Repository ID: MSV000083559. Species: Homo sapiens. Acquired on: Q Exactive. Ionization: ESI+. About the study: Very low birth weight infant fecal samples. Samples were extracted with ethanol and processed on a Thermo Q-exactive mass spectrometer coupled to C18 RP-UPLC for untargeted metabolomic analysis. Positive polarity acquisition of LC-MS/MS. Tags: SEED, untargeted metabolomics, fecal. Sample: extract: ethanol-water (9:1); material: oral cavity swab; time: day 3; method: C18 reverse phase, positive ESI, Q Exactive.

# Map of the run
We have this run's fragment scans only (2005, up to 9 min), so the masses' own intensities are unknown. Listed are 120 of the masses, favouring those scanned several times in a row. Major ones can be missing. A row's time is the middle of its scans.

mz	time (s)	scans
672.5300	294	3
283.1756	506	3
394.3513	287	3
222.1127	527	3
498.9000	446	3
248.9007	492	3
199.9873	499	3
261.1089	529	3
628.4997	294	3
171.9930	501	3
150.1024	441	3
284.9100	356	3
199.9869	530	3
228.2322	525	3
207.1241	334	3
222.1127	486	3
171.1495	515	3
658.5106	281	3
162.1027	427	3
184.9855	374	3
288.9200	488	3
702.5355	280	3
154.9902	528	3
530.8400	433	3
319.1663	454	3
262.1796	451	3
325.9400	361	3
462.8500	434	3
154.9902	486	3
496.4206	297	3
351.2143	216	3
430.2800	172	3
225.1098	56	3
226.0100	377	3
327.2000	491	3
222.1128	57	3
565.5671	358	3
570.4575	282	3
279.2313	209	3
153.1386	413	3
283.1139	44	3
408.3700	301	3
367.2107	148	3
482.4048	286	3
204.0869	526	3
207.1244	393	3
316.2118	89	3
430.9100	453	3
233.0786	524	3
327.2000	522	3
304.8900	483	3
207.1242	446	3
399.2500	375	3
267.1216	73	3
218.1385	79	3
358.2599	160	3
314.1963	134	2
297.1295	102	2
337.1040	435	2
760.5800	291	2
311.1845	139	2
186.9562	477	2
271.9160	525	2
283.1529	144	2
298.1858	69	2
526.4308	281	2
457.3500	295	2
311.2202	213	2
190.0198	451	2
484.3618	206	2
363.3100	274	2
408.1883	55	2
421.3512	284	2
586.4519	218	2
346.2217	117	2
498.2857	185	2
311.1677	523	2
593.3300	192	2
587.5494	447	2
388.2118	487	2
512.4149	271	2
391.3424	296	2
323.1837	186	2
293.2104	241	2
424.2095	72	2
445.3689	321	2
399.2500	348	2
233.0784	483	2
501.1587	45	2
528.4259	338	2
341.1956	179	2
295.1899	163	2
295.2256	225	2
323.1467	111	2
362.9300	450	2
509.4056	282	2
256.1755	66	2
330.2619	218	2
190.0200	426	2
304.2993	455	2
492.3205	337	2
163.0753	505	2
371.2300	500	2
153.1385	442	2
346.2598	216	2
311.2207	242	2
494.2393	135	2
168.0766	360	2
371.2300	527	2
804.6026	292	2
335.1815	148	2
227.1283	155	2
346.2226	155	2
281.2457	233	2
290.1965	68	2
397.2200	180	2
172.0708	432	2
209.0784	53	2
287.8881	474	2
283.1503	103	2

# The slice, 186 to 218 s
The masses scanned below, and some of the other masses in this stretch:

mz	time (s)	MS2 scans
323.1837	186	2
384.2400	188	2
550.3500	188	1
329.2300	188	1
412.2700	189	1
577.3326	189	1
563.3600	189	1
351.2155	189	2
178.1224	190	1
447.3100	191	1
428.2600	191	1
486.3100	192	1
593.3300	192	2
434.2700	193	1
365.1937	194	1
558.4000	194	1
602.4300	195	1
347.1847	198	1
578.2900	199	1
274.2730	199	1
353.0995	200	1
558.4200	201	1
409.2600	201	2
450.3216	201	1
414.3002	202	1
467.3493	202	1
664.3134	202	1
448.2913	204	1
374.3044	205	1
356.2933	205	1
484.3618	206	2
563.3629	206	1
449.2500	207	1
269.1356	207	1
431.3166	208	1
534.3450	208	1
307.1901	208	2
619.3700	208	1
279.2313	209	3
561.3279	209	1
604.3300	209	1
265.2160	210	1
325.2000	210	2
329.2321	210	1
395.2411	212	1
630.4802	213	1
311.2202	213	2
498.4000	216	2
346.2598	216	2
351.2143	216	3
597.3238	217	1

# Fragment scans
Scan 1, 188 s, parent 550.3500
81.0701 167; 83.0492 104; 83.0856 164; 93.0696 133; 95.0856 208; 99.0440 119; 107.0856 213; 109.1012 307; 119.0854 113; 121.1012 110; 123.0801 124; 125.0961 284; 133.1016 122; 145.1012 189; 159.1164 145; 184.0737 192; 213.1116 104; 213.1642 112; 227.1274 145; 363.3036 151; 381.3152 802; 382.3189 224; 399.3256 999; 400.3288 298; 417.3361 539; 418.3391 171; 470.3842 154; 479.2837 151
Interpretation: Precursor loses HPO3 to 470.3842. Small ions: 159.1164 C12H15+, 145.1012 C11H13+, 133.1016 C10H13+, 121.1012 C9H13+, 119.0854 C9H11+, 109.1012 C8H13+, 107.0856 C8H11+, 95.0856 C7H11+, 93.0696 C7H9+, 83.0856 C6H11+, 81.0701 C6H9+. No confident formula. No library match.

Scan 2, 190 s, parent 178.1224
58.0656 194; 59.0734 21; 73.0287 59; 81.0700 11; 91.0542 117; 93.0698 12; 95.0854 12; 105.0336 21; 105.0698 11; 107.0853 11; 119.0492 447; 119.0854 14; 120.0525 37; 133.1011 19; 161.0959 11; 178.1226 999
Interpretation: The ion is C11H16NO+.
Peak formulas, by exact mass: 58.0656 C3H8N+; 91.0542 C7H7+ (C4H9NO lost); 105.0336 C7H5O+ (C4H11N lost); 119.0492 C8H7O+ (C3H9N lost); 133.1011 C10H13+ (CH3NO lost); 178.1226 C11H16NO+ (precursor)
Ranked candidates for C11H16NO [M]+: (2-formylphenyl)methyl-trimethylazanium, C[N+](C)(C)Cc1ccccc1C=O, p=0.16; trimethyl(phenacyl)azanium, C[N+](C)(C)CC(=O)c1ccccc1, p=0.09; (3-formylphenyl)methyl-trimethylazanium, C[N+](C)(C)Cc1cccc(C=O)c1, p=0.06; none of these, p=0.69

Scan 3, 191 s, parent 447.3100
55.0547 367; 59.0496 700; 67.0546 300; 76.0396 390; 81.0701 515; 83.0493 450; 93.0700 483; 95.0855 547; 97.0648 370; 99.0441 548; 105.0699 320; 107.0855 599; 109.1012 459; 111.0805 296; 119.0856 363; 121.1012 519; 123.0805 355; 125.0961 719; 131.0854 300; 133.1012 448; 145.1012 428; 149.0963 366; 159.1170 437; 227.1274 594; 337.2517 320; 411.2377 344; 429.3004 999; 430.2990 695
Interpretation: Tentative composition C27H43O5+.
Peak formulas, by exact mass: 55.0547 C4H7+; 59.0496 C3H7O+; 67.0546 C5H7+; 81.0701 C6H9+; 83.0493 C5H7O+; 93.0700 C7H9+; 95.0855 C7H11+; 97.0648 C6H9O+; 99.0441 C5H7O2+; 105.0699 C8H9+; 107.0855 C8H11+; 109.1012 C8H13+; 111.0805 C7H11O+; 119.0856 C9H11+; 121.1012 C9H13+; 123.0805 C8H11O+; 125.0961 C8H13O+; 131.0854 C10H11+; 133.1012 C10H13+; 145.1012 C11H13+; 149.0963 C10H13O+; 159.1170 C12H15+; 227.1274 C12H19O4+; 337.2517 C24H33O+; 429.3004 C27H41O4+ (H2O lost)

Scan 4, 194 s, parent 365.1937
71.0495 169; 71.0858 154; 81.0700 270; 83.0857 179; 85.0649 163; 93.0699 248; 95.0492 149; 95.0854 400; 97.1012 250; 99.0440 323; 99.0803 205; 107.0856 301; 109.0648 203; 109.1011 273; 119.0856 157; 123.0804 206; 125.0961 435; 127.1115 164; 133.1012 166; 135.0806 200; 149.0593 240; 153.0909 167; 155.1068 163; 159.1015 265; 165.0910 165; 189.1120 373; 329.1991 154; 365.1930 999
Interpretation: The ion is C18H30NaO6+. Another ion of the same compound would help confirm this.
Peak formulas, by exact mass: 71.0495 C4H7O+; 71.0858 C5H11+; 81.0700 C6H9+; 83.0857 C6H11+; 85.0649 C5H9O+; 93.0699 C7H9+; 95.0492 C6H7O+; 95.0854 C7H11+; 97.1012 C7H13+; 99.0440 C5H7O2+; 99.0803 C6H11O+; 107.0856 C8H11+; 109.0648 C7H9O+; 109.1011 C8H13+; 119.0856 C9H11+; 123.0804 C8H11O+; 125.0961 C8H13O+; 127.1115 C8H15O+; 133.1012 C10H13+; 135.0806 C9H11O+; 149.0593 C9H9O2+; 153.0909 C9H13O2+; 155.1068 C9H15O2+; 159.1015 C8H15O3+; 165.0910 C10H13O2+; 189.1120 C9H17O4+; 365.1930 C18H30NaO6+ (precursor)

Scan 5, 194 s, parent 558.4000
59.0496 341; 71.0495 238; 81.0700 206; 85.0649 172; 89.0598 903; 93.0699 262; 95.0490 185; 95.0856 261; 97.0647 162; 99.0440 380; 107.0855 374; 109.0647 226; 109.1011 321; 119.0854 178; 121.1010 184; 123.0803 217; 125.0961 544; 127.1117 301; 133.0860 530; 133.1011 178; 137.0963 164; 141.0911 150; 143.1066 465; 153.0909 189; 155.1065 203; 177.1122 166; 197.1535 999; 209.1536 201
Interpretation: Ion C30H56NO8+, likely [M+NH4]+ of C30H52O8; structure open.
Peak formulas, by exact mass: 59.0496 C3H7O+; 71.0495 C4H7O+; 81.0700 C6H9+; 85.0649 C5H9O+; 93.0699 C7H9+; 95.0490 C6H7O+; 95.0856 C7H11+; 97.0647 C6H9O+; 99.0440 C5H7O2+; 107.0855 C8H11+; 109.0647 C7H9O+; 109.1011 C8H13+; 119.0854 C9H11+; 121.1010 C9H13+; 123.0803 C8H11O+; 125.0961 C8H13O+; 127.1117 C8H15O+; 133.1011 C10H13+; 137.0963 C9H13O+; 141.0911 C8H13O2+; 143.1066 C8H15O2+; 153.0909 C9H13O2+; 155.1065 C9H15O2+; 197.1535 C12H21O2+; 209.1536 C13H21O2+

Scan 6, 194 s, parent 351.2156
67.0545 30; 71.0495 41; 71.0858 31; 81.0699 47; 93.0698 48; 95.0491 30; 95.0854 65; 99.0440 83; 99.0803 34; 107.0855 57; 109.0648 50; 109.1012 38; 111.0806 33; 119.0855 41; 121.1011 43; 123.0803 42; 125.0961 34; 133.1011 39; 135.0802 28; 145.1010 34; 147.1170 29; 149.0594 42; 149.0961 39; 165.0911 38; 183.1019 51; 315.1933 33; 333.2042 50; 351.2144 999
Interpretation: The ion is C20H31O5+.
Peak formulas, by exact mass: 67.0545 C5H7+; 71.0495 C4H7O+; 71.0858 C5H11+; 81.0699 C6H9+; 93.0698 C7H9+; 95.0491 C6H7O+; 95.0854 C7H11+; 99.0440 C5H7O2+; 99.0803 C6H11O+; 107.0855 C8H11+; 109.0648 C7H9O+; 109.1012 C8H13+; 111.0806 C7H11O+; 119.0855 C9H11+; 121.1011 C9H13+; 123.0803 C8H11O+; 125.0961 C8H13O+; 133.1011 C10H13+; 135.0802 C9H11O+; 145.1010 C11H13+; 147.1170 C11H15+; 149.0594 C9H9O2+; 149.0961 C10H13O+; 165.0911 C10H13O2+; 183.1019 C10H15O3+; 333.2042 C20H29O4+ (H2O lost); 351.2144 C20H31O5+ (precursor)

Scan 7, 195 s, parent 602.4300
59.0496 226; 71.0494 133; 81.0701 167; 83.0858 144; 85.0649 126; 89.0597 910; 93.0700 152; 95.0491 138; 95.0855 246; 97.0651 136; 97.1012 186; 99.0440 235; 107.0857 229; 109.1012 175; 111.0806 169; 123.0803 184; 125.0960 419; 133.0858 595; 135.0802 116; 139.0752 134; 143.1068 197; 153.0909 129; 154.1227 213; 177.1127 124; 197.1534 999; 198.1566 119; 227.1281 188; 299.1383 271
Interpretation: Small ions: 111.0806 C7H11O+, 109.1012 C8H13+, 107.0857 C8H11+, 97.1012 C7H13+, 97.0651 C6H9O+, 95.0855 C7H11+, 93.0700 C7H9+, 89.0597 C4H9O2+, 85.0649 C5H9O+, 83.0858 C6H11+, 81.0701 C6H9+, 71.0494 C4H7O+, 59.0496 C3H7O+. Commonly read as 89.0597 (polyethylene glycol unit), though other structures fit. No confident formula. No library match.

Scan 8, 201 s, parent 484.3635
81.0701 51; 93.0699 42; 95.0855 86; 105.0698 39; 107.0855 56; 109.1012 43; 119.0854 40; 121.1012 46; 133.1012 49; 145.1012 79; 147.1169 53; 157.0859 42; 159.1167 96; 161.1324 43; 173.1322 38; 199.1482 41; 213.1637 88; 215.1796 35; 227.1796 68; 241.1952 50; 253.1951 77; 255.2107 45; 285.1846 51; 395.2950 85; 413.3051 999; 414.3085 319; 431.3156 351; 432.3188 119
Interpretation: Ion C27H50NO6+, likely [M+NH4]+ of C27H46O6; structure open.
Peak formulas, by exact mass: 81.0701 C6H9+; 93.0699 C7H9+; 95.0855 C7H11+; 107.0855 C8H11+; 109.1012 C8H13+; 121.1012 C9H13+; 133.1012 C10H13+; 145.1012 C11H13+; 147.1169 C11H15+; 157.0859 C8H13O3+; 159.1167 C12H15+; 161.1324 C12H17+; 199.1482 C15H19+; 213.1637 C16H21+; 227.1796 C17H23+; 241.1952 C18H25+; 253.1951 C19H25+; 255.2107 C19H27+; 395.2950 C27H39O2+; 413.3051 C27H41O3+; 431.3156 C27H43O4+ (2 H2O + NH3 lost)
Ranked candidates for C27H46O6 [M+NH4]+: CC(CCC(O)C(C)C(=O)O)C1CCC2C3C(O)CC4CC(O)CCC4(C)C3CC(O)C12C, p=0.13; CC(CCCC(C)(O)C(=O)O)C1CCC2C3C(O)CC4CC(O)CCC4(C)C3CC(O)C12C, p=0.11; CC(CCC(O)C(C)C(=O)O)C1C(O)CC2C3C(O)CC4CC(O)CCC4(C)C3CCC21C, p=0.03; none of these, p=0.73

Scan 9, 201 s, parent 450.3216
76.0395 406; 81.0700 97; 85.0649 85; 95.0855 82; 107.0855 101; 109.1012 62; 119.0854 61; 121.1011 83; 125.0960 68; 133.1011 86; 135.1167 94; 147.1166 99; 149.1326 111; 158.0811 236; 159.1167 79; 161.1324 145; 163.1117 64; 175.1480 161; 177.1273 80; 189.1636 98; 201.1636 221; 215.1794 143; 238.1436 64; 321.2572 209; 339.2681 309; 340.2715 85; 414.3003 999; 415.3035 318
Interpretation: [M+H]+ of Glycoursodeoxycholic acid (C26H43NO5); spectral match. CC(CCC(=O)NCC(=O)O)C1CCC2C3C(O)CC4CC(O)CCC4(C)C3CCC12C Regioisomers cannot be ruled out by MS2.
Peak formulas, by exact mass: 76.0395 C2H6NO2+; 81.0700 C6H9+; 85.0649 C5H9O+; 95.0855 C7H11+; 107.0855 C8H11+; 109.1012 C8H13+; 119.0854 C9H11+; 121.1011 C9H13+; 133.1011 C10H13+; 135.1167 C10H15+; 147.1166 C11H15+; 149.1326 C11H17+; 158.0811 C7H12NO3+ (piece *C(C)CCC(=O)NCC(=O)O); 159.1167 C12H15+; 161.1324 C12H17+; 163.1117 C11H15O+; 175.1480 C13H19+; 177.1273 C12H17O+; 189.1636 C14H21+; 201.1636 C15H21+; 215.1794 C16H23+; 238.1436 C13H20NO3+; 321.2572 C24H33+; 339.2681 C24H35O+; 414.3003 C26H40NO3+ (2 H2O lost)

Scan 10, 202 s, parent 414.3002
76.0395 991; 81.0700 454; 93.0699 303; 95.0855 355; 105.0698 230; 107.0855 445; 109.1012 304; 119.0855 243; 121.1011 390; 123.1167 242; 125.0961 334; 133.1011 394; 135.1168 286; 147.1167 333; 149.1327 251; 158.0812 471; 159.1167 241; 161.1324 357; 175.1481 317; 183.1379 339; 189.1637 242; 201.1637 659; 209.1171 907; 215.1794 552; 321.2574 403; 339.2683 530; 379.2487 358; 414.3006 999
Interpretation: Elutes with scan 9, and the two masses fit one molecule, C26H43NO5, as [M+H]+ there and [M+H-2H2O]+ here. So this ion is probably C26H40NO3+.
Peak formulas, by exact mass: 76.0395 C2H6NO2+; 81.0700 C6H9+; 93.0699 C7H9+; 95.0855 C7H11+; 105.0698 C8H9+; 107.0855 C8H11+; 109.1012 C8H13+; 119.0855 C9H11+; 121.1011 C9H13+; 123.1167 C9H15+; 125.0961 C8H13O+; 133.1011 C10H13+; 135.1168 C10H15+; 147.1167 C11H15+; 149.1327 C11H17+; 158.0812 C7H12NO3+; 159.1167 C12H15+; 161.1324 C12H17+; 175.1481 C13H19+; 183.1379 C11H19O2+; 189.1637 C14H21+; 201.1637 C15H21+; 209.1171 C12H17O3+; 215.1794 C16H23+; 321.2574 C24H33+ (C2H7NO3 lost); 339.2683 C24H35O+ (C2H5NO2 lost); 414.3006 C26H40NO3+ (precursor)

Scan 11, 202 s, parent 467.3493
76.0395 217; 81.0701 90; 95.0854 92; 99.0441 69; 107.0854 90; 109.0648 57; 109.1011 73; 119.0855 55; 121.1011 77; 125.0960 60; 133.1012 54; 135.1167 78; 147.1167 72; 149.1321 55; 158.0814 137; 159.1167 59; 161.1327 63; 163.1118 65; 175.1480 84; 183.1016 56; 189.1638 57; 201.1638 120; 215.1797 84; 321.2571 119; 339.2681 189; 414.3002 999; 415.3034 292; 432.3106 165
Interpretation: Comes out with scan 9, and the two masses fit one molecule, C26H43NO5, as [M+H]+ there and [M+NH4]+ here. Level 3: C26H43NO5 | [M+NH4]+ | Glycoursodeoxycholic acid or isomer | CC(CCC(=O)NCC(=O)O)C1CCC2C3C(O)CC4CC(O)CCC4(C)C3CCC12C.
Peak formulas, by exact mass: 76.0395 C2H6NO2+; 81.0701 C6H9+; 109.1011 C8H13+; 119.0855 C9H11+; 133.1012 C10H13+; 147.1167 C11H15+; 149.1321 C11H17+; 158.0814 C7H12NO3+; 159.1167 C12H15+; 161.1327 C12H17+; 163.1118 C11H15O+; 175.1480 C13H19+; 189.1638 C14H21+; 201.1638 C15H21+; 215.1797 C16H23+; 321.2571 C24H33+; 339.2681 C24H35O+; 414.3002 C26H40NO3+ (2 H2O + NH3 lost); 432.3106 C26H42NO4+ (H2O + NH3 lost)

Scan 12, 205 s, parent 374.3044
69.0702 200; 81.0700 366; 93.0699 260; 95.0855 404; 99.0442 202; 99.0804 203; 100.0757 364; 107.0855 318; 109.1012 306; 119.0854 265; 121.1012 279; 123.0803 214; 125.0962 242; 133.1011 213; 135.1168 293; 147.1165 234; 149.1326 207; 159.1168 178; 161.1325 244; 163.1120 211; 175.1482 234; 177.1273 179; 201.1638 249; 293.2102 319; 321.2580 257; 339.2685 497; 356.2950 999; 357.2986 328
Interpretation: The ion is C24H40NO2+.
Peak formulas, by exact mass: 69.0702 C5H9+; 81.0700 C6H9+; 93.0699 C7H9+; 95.0855 C7H11+; 99.0442 C5H7O2+; 99.0804 C6H11O+; 100.0757 C5H10NO+; 107.0855 C8H11+; 109.1012 C8H13+; 119.0854 C9H11+; 121.1012 C9H13+; 123.0803 C8H11O+; 125.0962 C8H13O+; 133.1011 C10H13+; 135.1168 C10H15+; 147.1165 C11H15+; 149.1326 C11H17+; 159.1168 C12H15+; 161.1325 C12H17+; 163.1120 C11H15O+; 175.1482 C13H19+; 177.1273 C12H17O+; 201.1638 C15H21+; 321.2580 C24H33+ (2 H2O + NH3 lost); 339.2685 C24H35O+ (H2O + NH3 lost); 356.2950 C24H38NO+ (H2O lost)

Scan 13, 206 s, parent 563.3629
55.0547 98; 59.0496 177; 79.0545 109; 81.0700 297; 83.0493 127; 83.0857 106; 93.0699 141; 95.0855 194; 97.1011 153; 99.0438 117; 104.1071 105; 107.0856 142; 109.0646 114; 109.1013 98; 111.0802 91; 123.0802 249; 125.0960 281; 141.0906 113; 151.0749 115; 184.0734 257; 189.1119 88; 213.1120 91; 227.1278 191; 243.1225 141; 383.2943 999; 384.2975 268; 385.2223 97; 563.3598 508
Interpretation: Small ions: 109.1013 C8H13+, 107.0856 C8H11+, 104.1071 C5H14NO+, 97.1011 C7H13+, 95.0855 C7H11+, 93.0699 C7H9+, 83.0857 C6H11+, 83.0493 C5H7O+, 81.0700 C6H9+, 79.0545 C6H7+, 59.0496 C3H7O+, 55.0547 C4H7+. No confident formula. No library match.

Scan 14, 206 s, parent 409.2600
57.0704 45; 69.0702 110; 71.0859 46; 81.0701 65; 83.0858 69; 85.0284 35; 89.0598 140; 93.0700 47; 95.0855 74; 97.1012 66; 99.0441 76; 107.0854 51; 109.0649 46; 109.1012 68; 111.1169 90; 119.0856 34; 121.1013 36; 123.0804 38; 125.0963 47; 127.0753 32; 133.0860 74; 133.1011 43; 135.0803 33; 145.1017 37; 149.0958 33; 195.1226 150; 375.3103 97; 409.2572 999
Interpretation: Small ions: 145.1017 C11H13+, 133.1011 C10H13+, 125.0963 C8H13O+, 121.1013 C9H13+, 119.0856 C9H11+, 111.1169 C8H15+, 109.1012 C8H13+, 109.0649 C7H9O+, 107.0854 C8H11+, 97.1012 C7H13+, 95.0855 C7H11+, 93.0700 C7H9+, 89.0598 C4H9O2+, 85.0284 C4H5O2+, 83.0858 C6H11+, 81.0701 C6H9+, 71.0859 C5H11+, 69.0702 C5H9+, 57.0704 C4H9+. Commonly read as 89.0598 (polyethylene glycol unit), though other structures fit. Tentative formulas, best first: C23H37O6+, score 0.21. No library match.

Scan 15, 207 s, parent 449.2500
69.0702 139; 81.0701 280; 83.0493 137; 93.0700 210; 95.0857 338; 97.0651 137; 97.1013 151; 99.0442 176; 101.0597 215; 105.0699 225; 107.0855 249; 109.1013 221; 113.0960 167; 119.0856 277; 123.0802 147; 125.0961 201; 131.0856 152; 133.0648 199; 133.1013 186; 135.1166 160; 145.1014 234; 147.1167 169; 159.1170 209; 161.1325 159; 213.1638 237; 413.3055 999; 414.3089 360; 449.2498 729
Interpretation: Tentative composition C23H38NaO7+.
Peak formulas, by exact mass: 69.0702 C5H9+; 81.0701 C6H9+; 83.0493 C5H7O+; 93.0700 C7H9+; 95.0857 C7H11+; 97.0651 C6H9O+; 97.1013 C7H13+; 99.0442 C5H7O2+; 101.0597 C5H9O2+; 105.0699 C8H9+; 107.0855 C8H11+; 109.1013 C8H13+; 113.0960 C7H13O+; 119.0856 C9H11+; 123.0802 C8H11O+; 125.0961 C8H13O+; 131.0856 C10H11+; 133.0648 C9H9O+; 133.1013 C10H13+; 135.1166 C10H15+; 145.1014 C11H13+; 147.1167 C11H15+; 159.1170 C12H15+; 161.1325 C12H17+; 213.1638 C16H21+; 449.2498 C23H38NaO7+ (precursor)

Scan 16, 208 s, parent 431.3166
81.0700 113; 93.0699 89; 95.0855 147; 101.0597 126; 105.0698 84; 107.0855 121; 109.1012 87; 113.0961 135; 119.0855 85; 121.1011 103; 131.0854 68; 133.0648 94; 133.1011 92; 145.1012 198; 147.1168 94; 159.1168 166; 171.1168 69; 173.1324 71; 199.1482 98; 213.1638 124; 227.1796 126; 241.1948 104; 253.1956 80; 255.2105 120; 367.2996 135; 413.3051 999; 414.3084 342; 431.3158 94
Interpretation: The ion is C27H43O4+.
Peak formulas, by exact mass: 81.0700 C6H9+; 93.0699 C7H9+; 95.0855 C7H11+; 101.0597 C5H9O2+; 105.0698 C8H9+; 107.0855 C8H11+; 109.1012 C8H13+; 113.0961 C7H13O+; 119.0855 C9H11+; 121.1011 C9H13+; 131.0854 C10H11+; 133.0648 C9H9O+; 133.1011 C10H13+; 145.1012 C11H13+; 147.1168 C11H15+; 159.1168 C12H15+; 171.1168 C13H15+; 173.1324 C13H17+; 199.1482 C15H19+; 213.1638 C16H21+; 227.1796 C17H23+; 241.1948 C18H25+; 253.1956 C19H25+; 255.2105 C19H27+; 367.2996 C26H39O+ (CH2O2 + H2O lost); 413.3051 C27H41O3+ (H2O lost); 431.3158 C27H43O4+ (precursor)

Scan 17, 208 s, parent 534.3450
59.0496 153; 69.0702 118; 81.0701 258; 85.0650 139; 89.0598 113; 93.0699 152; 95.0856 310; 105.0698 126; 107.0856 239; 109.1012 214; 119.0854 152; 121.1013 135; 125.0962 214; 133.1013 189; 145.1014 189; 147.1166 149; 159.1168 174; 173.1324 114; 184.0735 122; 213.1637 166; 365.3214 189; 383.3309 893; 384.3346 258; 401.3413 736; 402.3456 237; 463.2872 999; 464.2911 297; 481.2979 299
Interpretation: Ion C27H52NO7S+, likely [M+NH4]+ of C27H48O7S; structure open. Likely class: Steroids and steroid derivatives.
Peak formulas, by exact mass: 59.0496 C3H7O+; 69.0702 C5H9+; 81.0701 C6H9+; 85.0650 C5H9O+; 93.0699 C7H9+; 95.0856 C7H11+; 105.0698 C8H9+; 107.0856 C8H11+; 109.1012 C8H13+; 119.0854 C9H11+; 121.1013 C9H13+; 125.0962 C8H13O+; 133.1013 C10H13+; 145.1014 C11H13+; 147.1166 C11H15+; 159.1168 C12H15+; 173.1324 C13H17+; 213.1637 C16H21+; 463.2872 C27H43O4S+; 481.2979 C27H45O5S+ (2 H2O + NH3 lost)
Ranked candidates for C27H48O7S [M+NH4]+: CC(CCCC(C)C1CCC2C3C(O)CC4CC(O)CCC4(C)C3CC(O)C12C)COS(=O)(=O)O (in silico), p=0.13; none of these, p=0.87

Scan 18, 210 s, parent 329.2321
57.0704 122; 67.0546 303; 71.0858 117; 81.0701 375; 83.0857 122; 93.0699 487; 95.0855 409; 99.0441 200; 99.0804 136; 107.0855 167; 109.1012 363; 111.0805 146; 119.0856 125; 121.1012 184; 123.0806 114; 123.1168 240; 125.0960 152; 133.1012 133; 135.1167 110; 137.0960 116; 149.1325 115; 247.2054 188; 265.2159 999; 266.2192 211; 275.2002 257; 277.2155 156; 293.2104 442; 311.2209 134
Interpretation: Level 3: related to the [M+H]+ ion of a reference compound, O=C(O)CCCCCCCCCCC(=O)CCCCC(=O)O, with +CH2 (+14.0157 Da). Likely C18H32O5, observed as [M+H]+. The link is tentative.
Peak formulas, by exact mass: 67.0546 C5H7+; 81.0701 C6H9+; 83.0857 C6H11+; 93.0699 C7H9+; 95.0855 C7H11+; 99.0804 C6H11O+; 107.0855 C8H11+; 109.1012 C8H13+; 111.0805 C7H11O+; 119.0856 C9H11+; 121.1012 C9H13+; 123.0806 C8H11O+; 123.1168 C9H15+; 125.0960 C8H13O+; 133.1012 C10H13+; 135.1167 C10H15+; 137.0960 C9H13O+; 149.1325 C11H17+; 247.2054 C17H27O+; 265.2159 C17H29O2+ (CH2O2 + H2O lost); 275.2002 C18H27O2+ (3 H2O lost); 293.2104 C18H29O3+ (2 H2O lost); 311.2209 C18H31O4+ (H2O lost)

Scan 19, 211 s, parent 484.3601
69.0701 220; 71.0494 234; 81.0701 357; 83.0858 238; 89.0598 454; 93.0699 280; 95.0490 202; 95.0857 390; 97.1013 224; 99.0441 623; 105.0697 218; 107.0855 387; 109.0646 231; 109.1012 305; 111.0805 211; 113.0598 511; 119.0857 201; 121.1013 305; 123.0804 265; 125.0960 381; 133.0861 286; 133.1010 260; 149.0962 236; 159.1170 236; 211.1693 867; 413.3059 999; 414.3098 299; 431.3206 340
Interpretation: Small ions: 159.1170 C12H15+, 149.0962 C10H13O+, 133.1010 C10H13+, 133.0861 C6H13O3+, 121.1013 C9H13+, 119.0857 C9H11+, 109.1012 C8H13+, 107.0855 C8H11+, 105.0697 C8H9+, 97.1013 C7H13+, 95.0857 C7H11+, 93.0699 C7H9+, 89.0598 C4H9O2+, 83.0858 C6H11+, 81.0701 C6H9+, 71.0494 C4H7O+, 69.0701 C5H9+. Commonly read as 133.0861 (polyethylene glycol unit), 89.0598 (polyethylene glycol unit), though other structures fit. No confident formula. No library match.

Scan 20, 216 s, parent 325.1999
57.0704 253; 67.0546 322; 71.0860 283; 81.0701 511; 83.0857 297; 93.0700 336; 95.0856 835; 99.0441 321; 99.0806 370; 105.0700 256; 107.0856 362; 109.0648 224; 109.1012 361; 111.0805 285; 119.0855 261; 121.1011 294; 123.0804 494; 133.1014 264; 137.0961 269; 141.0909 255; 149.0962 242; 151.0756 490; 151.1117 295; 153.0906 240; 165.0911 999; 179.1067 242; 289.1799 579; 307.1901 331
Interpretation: The ion is C18H29O5+. A better scan would help confirm this.
Peak formulas, by exact mass: 57.0704 C4H9+; 67.0546 C5H7+; 71.0860 C5H11+; 81.0701 C6H9+; 83.0857 C6H11+; 93.0700 C7H9+; 95.0856 C7H11+; 99.0441 C5H7O2+; 99.0806 C6H11O+; 105.0700 C8H9+; 107.0856 C8H11+; 109.0648 C7H9O+; 109.1012 C8H13+; 111.0805 C7H11O+; 119.0855 C9H11+; 121.1011 C9H13+; 123.0804 C8H11O+; 133.1014 C10H13+; 137.0961 C9H13O+; 141.0909 C8H13O2+; 149.0962 C10H13O+; 151.0756 C9H11O2+; 151.1117 C10H15O+; 153.0906 C9H13O2+; 165.0911 C10H13O2+; 179.1067 C11H15O2+; 289.1799 C18H25O3+ (2 H2O lost); 307.1901 C18H27O4+ (H2O lost)

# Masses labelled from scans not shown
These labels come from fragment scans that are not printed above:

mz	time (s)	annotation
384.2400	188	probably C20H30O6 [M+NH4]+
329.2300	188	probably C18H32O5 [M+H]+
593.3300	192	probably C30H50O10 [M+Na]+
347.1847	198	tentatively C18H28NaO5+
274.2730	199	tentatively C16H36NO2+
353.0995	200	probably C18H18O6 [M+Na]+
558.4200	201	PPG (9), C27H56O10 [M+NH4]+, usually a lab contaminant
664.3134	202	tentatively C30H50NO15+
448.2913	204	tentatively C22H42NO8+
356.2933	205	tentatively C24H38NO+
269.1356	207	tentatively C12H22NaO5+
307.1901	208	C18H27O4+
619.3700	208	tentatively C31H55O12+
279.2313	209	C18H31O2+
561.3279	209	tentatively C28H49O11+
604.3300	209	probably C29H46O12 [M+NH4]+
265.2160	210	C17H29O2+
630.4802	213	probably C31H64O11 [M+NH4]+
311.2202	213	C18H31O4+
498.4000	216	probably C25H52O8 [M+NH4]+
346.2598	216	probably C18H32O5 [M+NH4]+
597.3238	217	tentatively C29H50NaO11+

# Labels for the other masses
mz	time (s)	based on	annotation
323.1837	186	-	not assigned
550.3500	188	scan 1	not assigned
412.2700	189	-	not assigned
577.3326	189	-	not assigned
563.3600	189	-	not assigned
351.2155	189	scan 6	C20H31O5+
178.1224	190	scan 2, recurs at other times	C11H16NO+ (perhaps background, or a peak's tail)
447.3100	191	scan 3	tentatively C27H43O5+
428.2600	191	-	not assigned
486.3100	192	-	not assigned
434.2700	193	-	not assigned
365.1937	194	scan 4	probably C18H30NaO6+
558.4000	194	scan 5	probably C30H52O8 [M+NH4]+
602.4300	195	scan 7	not assigned
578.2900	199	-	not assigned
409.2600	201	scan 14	not assigned
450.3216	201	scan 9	putatively Glycoursodeoxycholic acid, C26H43NO5 [M+H]+
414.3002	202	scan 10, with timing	probably [M+H-2H2O]+ of the molecule that gives 450.3216 (putatively Glycoursodeoxycholic acid)
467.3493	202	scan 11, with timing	probably [M+NH4]+ of the molecule that gives 450.3216 (putatively Glycoursodeoxycholic acid)
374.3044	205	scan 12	C24H40NO2+
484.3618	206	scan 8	probably C27H46O6 [M+NH4]+
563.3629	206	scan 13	not assigned
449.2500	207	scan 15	tentatively C23H38NaO7+
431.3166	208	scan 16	C27H43O4+
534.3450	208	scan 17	probably C27H48O7S [M+NH4]+
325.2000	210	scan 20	probably C18H29O5+
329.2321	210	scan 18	probably C18H32O5 [M+H]+
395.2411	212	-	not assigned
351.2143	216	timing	probably [M+Na]+ of the molecule that gives 346.2598 (C18H32O5)

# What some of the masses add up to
- At 201 s, 3 masses probably come from one molecule, putatively Glycoursodeoxycholic acid (C26H43NO5): 450.3216 [M+H]+, 467.3493 [M+NH4]+ and 414.3002 [M+H-2H2O]+.
- At 216 s, 2 masses probably come from one molecule, C18H32O5: 346.2598 [M+NH4]+ and 351.2143 [M+Na]+.